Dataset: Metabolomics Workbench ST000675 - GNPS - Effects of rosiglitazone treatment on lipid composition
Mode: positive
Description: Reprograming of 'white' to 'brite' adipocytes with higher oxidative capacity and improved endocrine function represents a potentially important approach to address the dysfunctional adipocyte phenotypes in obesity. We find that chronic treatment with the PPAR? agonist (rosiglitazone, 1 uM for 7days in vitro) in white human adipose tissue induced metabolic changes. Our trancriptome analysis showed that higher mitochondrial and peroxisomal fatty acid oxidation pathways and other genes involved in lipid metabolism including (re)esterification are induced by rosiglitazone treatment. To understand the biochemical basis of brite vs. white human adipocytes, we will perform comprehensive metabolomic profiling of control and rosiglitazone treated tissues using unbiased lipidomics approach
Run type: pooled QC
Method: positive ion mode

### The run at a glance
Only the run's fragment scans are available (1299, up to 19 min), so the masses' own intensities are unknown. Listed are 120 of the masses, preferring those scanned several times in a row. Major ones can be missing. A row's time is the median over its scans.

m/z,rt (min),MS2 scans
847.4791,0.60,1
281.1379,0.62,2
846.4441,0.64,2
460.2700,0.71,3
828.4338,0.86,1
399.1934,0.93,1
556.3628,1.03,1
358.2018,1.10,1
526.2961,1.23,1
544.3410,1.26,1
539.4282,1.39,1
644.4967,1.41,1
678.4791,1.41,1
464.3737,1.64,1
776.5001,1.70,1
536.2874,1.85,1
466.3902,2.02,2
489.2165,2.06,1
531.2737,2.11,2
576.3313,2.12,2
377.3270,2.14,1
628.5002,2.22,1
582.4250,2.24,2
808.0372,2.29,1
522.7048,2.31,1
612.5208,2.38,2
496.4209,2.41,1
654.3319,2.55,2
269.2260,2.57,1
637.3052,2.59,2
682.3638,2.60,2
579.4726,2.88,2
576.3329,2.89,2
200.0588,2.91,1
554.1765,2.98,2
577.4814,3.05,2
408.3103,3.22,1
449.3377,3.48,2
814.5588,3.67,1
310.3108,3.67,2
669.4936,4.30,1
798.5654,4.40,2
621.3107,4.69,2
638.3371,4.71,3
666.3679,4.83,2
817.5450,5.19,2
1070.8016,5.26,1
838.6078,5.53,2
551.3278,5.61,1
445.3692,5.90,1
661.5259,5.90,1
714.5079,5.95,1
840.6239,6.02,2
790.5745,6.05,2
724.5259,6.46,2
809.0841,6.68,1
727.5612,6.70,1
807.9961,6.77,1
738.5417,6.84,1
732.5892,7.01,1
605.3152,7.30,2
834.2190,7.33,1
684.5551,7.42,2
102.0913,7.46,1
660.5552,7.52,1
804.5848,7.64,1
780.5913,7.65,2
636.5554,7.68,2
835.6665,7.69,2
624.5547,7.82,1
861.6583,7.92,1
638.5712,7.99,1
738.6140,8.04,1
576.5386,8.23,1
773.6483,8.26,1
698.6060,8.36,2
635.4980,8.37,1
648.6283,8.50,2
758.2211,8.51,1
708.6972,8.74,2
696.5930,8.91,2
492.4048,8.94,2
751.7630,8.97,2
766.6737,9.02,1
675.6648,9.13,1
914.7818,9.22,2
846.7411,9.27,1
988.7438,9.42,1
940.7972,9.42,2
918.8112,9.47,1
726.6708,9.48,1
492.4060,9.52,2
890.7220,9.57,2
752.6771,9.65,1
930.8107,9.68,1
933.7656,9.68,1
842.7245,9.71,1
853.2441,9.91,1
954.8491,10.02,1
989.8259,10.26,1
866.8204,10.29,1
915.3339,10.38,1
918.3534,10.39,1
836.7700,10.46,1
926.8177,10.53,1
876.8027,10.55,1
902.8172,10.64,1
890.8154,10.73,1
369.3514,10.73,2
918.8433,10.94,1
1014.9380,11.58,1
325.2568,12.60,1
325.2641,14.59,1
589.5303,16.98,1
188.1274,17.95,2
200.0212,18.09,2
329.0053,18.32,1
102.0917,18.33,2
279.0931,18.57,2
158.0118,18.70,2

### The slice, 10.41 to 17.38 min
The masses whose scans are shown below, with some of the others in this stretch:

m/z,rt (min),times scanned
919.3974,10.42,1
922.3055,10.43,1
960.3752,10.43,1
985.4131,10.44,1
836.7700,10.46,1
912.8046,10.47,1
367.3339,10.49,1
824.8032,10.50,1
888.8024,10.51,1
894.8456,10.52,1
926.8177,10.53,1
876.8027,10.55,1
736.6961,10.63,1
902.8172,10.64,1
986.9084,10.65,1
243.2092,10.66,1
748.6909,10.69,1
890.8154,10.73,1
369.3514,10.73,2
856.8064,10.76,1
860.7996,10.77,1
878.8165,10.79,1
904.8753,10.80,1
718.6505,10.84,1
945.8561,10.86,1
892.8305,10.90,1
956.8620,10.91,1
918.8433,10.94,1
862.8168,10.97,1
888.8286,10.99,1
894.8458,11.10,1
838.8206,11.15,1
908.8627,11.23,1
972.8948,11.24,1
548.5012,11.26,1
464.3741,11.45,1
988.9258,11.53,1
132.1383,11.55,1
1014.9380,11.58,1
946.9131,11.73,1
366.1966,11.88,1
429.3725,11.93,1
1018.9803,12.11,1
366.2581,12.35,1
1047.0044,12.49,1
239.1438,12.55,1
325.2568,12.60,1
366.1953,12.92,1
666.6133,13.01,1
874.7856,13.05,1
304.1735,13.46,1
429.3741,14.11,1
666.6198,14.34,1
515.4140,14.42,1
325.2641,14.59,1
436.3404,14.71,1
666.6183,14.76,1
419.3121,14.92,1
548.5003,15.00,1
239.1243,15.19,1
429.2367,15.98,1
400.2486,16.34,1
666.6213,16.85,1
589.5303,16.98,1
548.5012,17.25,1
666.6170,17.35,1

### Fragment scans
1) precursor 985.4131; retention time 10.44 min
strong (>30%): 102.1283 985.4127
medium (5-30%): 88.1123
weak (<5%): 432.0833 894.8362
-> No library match. No confident formula. By mass alone: 102.1283 C6H16N+, 88.1123 C5H14N+.

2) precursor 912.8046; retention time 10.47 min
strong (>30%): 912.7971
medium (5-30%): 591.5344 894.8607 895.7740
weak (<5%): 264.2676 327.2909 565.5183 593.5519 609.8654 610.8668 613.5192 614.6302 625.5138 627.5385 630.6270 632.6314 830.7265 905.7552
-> The ion is C58H106NO6+. Confidence 0.99. Likely class: Glycerolipids.
Fragment ions: 264.2676 C18H34N+; 327.2909 C20H39O3+; 565.5183 C36H69O4+; 591.5344 C38H71O4+; 593.5519 C38H73O4+; 613.5192 C40H69O4+; 627.5385 C41H71O4+; 632.6314 C42H82NO2+; 830.7265 C52H96NO6+ (C6H10 lost); 895.7740 C58H103O6+ (NH3 lost); 912.7971 C58H106NO6+ precursor

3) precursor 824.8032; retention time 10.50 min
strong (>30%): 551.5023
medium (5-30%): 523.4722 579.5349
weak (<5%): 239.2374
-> Tentative composition C52H106NO5+. Some main peaks are unassigned, so the spectrum may be mixed.

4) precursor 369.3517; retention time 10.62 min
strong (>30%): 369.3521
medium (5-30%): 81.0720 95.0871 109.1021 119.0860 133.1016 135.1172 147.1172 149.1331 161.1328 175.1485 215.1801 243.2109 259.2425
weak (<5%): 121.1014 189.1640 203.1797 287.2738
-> The ion is C27H45+. Confidence 1.00. Likely class: Steroids and steroid derivatives.
Fragment ions: 109.1021 C8H13+; 119.0860 C9H11+; 121.1014 C9H13+; 133.1016 C10H13+; 135.1172 C10H15+; 147.1172 C11H15+; 149.1331 C11H17+; 161.1328 C12H17+; 175.1485 C13H19+; 189.1640 C14H21+; 203.1797 C15H23+; 215.1801 C16H23+; 243.2109 C18H27+; 259.2425 C19H31+; 287.2738 C21H35+ (C6H10 lost); 369.3521 C27H45+ precursor

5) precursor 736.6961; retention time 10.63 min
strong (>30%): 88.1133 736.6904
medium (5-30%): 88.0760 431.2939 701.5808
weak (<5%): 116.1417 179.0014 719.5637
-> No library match. Ranked ion formulas (unconfirmed): C50H90NO2+ 0.62. By mass alone: 88.1133 C5H14N+, 88.0760 C4H10NO+.

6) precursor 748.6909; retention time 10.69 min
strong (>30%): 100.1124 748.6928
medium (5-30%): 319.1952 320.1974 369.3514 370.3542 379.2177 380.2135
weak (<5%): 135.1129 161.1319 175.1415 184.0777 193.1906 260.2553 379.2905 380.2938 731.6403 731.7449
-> Tentative composition C51H90NO2+.

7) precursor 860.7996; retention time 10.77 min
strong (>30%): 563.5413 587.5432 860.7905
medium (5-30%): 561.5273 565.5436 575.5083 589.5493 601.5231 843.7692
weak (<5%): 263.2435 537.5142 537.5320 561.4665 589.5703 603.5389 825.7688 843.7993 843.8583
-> [M+NH4]+ of C55H102O5. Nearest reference: TG O-52:3; the fit is partial.
Fragment ions: 563.5413 C37H71O3+; 575.5083 C37H67O4+; 587.5432 C39H71O3+

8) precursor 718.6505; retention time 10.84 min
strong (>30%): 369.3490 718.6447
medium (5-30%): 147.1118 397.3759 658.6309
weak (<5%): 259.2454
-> Level 3: CE 22:4 | C49H80O2 | [M+NH4]+.
Fragment ions: 658.6309 C47H80N+ (C2H4O2 lost); 718.6447 C49H84NO2+ precursor

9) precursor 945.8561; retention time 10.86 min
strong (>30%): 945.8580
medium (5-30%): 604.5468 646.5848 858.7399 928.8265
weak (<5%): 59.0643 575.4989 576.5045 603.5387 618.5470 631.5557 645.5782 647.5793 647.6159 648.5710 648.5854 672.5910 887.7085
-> Tentative composition C59H113N2O6+. Another ion of the same compound would help confirm this. Confidence 0.78.
Fragment ions: 575.4989 C32H67N2O6+; 603.5387 C39H71O4+; 604.5468 C39H72O4+•; 618.5470 C39H72NO4+; 631.5557 C40H73NO4+•; 648.5710 C41H76O5+•; 648.5854 C40H76N2O4+•; 672.5910 C43H78NO4+; 945.8580 C59H113N2O6+ precursor

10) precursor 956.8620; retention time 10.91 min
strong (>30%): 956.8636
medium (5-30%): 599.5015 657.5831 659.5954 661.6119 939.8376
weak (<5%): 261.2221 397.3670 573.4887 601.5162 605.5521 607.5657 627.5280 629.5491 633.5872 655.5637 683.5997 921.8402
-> Level 3: TG 58:4 | C61H110O6 | [M+NH4]+.
Fragment ions: 599.5015 C39H67O4+; 601.5162 C39H69O4+; 607.5657 C39H75O4+; 629.5491 C41H73O4+; 633.5872 C41H77O4+; 655.5637 C43H75O4+; 657.5831 C43H77O4+; 659.5954 C43H79O4+; 661.6119 C43H81O4+; 683.5997 C45H79O4+; 939.8376 C61H111O6+ (NH3 lost); 956.8636 C61H114NO6+ precursor

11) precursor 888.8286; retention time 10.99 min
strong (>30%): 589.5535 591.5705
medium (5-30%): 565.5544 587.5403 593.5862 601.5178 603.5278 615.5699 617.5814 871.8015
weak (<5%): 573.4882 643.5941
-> Tentative composition C57H108NO5+. The selected precursor is its M+2 isotope peak. Confidence 0.65.

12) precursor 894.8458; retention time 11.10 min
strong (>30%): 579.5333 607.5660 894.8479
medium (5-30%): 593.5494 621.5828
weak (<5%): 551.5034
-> Lipid: TG 53:0 (C56H108O6, [M+NH4]+).
Fragment ions: 579.5333 C37H71O4+; 593.5494 C38H73O4+; 607.5660 C39H75O4+; 621.5828 C40H77O4+; 894.8479 C56H112NO6+ precursor

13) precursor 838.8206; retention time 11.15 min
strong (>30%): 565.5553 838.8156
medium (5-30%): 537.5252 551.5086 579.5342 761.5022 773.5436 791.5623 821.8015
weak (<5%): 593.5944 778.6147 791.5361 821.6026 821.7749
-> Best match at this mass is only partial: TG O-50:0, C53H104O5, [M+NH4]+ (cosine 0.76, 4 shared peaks). No confident formula.

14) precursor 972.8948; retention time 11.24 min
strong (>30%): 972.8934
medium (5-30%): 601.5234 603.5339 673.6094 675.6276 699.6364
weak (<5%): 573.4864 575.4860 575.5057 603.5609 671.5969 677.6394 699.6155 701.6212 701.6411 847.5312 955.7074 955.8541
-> The ion is C62H118NO6+. Confidence 1.00.
Fragment ions: 573.4864 C37H65O4+; 575.5057 C37H67O4+; 601.5234 C39H69O4+; 603.5339 C39H71O4+; 671.5969 C44H79O4+; 673.6094 C44H81O4+; 675.6276 C44H83O4+; 972.8934 C62H118NO6+ precursor

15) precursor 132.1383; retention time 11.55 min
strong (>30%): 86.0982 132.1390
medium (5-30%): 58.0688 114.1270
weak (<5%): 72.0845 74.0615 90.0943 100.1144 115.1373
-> The ion is C7H18NO+. A better scan would help confirm this. Some main peaks are unassigned, so the spectrum may be mixed.

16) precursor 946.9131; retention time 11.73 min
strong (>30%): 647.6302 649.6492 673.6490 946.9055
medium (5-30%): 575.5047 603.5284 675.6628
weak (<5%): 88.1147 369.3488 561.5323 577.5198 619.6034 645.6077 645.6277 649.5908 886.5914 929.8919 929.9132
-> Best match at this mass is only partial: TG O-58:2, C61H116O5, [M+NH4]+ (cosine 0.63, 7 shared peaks). No confident formula.

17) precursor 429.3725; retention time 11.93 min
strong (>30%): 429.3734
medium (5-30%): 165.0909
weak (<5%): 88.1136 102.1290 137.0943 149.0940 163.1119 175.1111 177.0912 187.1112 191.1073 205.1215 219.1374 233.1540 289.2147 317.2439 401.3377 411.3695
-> The ion is C29H49O2+. Confidence 0.99. Likely class: Prenol lipids.
Fragment ions: 163.1119 C11H15O+; 165.0909 C10H13O2+; 177.0912 C11H13O2+; 187.1112 C13H15O+; 191.1073 C12H15O2+; 205.1215 C13H17O2+; 219.1374 C14H19O2+; 429.3734 C29H49O2+ precursor
Possible structures (probability): 12% Cc1c(C)c2c(c(C)c1O)C=CC(C)(CCCC(C)CCCC(C)CCCC(C)C)O2 as [M+H]+; 9% Tocopherylquinone, CC1=C(C)C(=O)C(CCC(C)(O)CCCC(C)CCCC(C)CCCC(C)C)=C(C)C1=O as [M+H-H2O]+; 4% Cc1c(C)c2c(c(C)c1O)CCC(C)(CCCC(C)CCCC(C)CCCC(C)(C)O)O2 as [M+H-H2O]+; 3% 13-hydroxy-alpha-tocopherol, Cc1c(C)c2c(c(C)c1O)CCC(C)(CCCC(C)CCCC(C)CCCC(C)CO)O2 as [M+H-H2O]+; 72% not listed

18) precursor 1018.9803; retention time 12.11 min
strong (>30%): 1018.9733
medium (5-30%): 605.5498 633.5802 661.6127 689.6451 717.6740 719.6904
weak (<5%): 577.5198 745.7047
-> Tentative composition C65H128NO6+.
Fragment ions: 577.5198 C37H69O4+; 605.5498 C39H73O4+; 633.5802 C41H77O4+; 661.6127 C43H81O4+; 689.6451 C45H85O4+; 717.6740 C47H89O4+; 719.6904 C47H91O4+; 745.7047 C49H93O4+; 1018.9733 C65H128NO6+ precursor

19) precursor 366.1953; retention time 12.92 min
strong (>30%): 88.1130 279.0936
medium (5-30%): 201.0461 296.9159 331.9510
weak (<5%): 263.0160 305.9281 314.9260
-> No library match. Ranked ion formulas (unconfirmed): C25H24N3+ 0.12. By mass alone: 88.1130 C5H14N+.

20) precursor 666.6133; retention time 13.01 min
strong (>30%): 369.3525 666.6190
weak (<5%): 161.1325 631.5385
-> Level 4: C45H80NO2+.
Fragment ions: 369.3525 C27H45+; 666.6190 C45H80NO2+ precursor

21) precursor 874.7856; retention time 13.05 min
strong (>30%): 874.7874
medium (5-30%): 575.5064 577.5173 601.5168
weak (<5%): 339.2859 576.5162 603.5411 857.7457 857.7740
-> Lipid: TG 52:3 (C55H100O6, [M+NH4]+). Only the total of carbons and double bonds is known.
Fragment ions: 575.5064 C37H67O4+; 577.5173 C37H69O4+; 601.5168 C39H69O4+; 874.7874 C55H104NO6+ precursor

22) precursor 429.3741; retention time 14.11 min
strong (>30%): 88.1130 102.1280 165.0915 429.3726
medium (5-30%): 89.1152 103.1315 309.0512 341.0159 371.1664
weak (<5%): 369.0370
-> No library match. No confident formula. By mass alone: 102.1280 C6H16N+, 88.1130 C5H14N+.

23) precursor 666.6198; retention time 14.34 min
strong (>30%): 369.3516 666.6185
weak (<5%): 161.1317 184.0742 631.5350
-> Fragments are those of a cholesteryl ester. Mass fits CE 18:2, C45H76O2, as [M+NH4]+.
Fragment ions: 369.3516 C27H45+; 666.6185 C45H80NO2+ precursor

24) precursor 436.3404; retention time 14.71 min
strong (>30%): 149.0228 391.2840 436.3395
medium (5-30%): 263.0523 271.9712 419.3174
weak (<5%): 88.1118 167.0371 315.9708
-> C26H46NO4+; most likely C26H42O4 as [M+NH4]+. No structure assigned. Confidence 0.96. Likely class: Benzene and substituted derivatives.
Fragment ions: 149.0228 C8H5O3+; 391.2840 C24H39O4+ (C2H7N lost); 419.3174 C26H43O4+ (NH3 lost); 436.3395 C26H46NO4+ precursor

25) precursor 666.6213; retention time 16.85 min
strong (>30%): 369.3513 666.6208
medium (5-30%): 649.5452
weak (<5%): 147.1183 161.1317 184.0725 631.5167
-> CE 18:2, C45H76O2, [M+NH4]+; cholesteryl ester by its class-specific fragments.
Fragment ions: 369.3513 C27H45+; 666.6208 C45H80NO2+ precursor

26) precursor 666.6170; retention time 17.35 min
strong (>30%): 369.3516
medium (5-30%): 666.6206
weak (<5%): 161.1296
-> Fragments are those of a cholesteryl ester. Mass fits CE 18:2, C45H76O2, as [M+NH4]+.
Fragment ions: 369.3516 C27H45+; 666.6206 C45H80NO2+ precursor

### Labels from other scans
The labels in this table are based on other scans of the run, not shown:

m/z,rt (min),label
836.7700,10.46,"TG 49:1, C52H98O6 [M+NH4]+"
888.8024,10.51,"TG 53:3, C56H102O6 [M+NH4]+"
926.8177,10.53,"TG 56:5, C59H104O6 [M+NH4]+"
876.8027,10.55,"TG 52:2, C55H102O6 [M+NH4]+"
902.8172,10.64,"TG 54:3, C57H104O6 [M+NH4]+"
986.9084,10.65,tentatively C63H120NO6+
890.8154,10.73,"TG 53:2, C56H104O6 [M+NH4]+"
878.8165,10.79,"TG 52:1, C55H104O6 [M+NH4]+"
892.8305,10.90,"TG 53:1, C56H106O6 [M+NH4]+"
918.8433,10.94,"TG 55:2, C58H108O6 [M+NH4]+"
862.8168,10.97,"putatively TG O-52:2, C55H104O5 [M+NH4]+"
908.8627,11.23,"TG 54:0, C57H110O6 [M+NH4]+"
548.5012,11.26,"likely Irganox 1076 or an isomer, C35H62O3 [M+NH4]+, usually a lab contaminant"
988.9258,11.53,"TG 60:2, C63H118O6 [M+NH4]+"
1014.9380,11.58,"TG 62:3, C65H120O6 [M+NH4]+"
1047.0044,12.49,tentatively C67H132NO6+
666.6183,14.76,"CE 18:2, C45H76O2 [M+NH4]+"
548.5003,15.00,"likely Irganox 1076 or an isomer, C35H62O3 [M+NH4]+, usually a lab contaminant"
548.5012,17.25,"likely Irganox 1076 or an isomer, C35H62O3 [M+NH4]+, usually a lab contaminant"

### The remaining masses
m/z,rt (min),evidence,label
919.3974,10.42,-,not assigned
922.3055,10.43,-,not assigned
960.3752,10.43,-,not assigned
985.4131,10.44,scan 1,not assigned
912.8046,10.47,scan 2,C58H106NO6+
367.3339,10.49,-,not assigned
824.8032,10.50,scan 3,tentatively C52H106NO5+ (the spectrum may be mixed)
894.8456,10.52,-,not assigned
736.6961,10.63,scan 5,not assigned
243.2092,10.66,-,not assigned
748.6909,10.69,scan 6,tentatively C51H90NO2+
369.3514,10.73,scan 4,C27H45+
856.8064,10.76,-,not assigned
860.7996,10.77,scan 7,"tentatively TG O-52:3 or an isomer, C55H102O5 [M+NH4]+"
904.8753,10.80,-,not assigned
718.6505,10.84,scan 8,"CE 22:4, C49H80O2 [M+NH4]+"
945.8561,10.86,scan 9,tentatively C59H113N2O6+
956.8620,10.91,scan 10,"TG 58:4, C61H110O6 [M+NH4]+"
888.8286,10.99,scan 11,perhaps an isotope peak of C57H108NO5+
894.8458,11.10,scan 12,"TG 53:0, C56H108O6 [M+NH4]+"
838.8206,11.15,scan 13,not assigned
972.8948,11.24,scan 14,C62H118NO6+
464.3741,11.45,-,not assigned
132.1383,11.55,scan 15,probably C7H18NO+ (the spectrum may be mixed)
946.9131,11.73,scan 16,not assigned
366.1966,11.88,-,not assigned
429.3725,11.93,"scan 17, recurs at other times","C29H49O2+ (perhaps background, or a peak's tail)"
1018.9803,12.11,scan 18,tentatively C65H128NO6+
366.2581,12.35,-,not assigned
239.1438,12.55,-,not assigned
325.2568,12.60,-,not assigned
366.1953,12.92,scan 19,not assigned
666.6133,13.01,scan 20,C45H80NO2+
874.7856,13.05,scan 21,"TG 52:3, C55H100O6 [M+NH4]+"
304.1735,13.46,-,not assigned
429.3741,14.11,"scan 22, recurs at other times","not assigned (perhaps background, or a peak's tail)"
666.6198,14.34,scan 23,"CE 18:2, C45H76O2 [M+NH4]+"
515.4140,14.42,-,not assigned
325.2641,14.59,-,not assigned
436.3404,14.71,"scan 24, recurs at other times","probably C26H42O4 [M+NH4]+ (perhaps background, or a peak's tail)"
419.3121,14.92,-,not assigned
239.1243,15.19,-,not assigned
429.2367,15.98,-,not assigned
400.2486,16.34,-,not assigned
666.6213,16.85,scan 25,"CE 18:2, C45H76O2 [M+NH4]+"
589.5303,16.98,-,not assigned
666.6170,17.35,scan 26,"CE 18:2, C45H76O2 [M+NH4]+"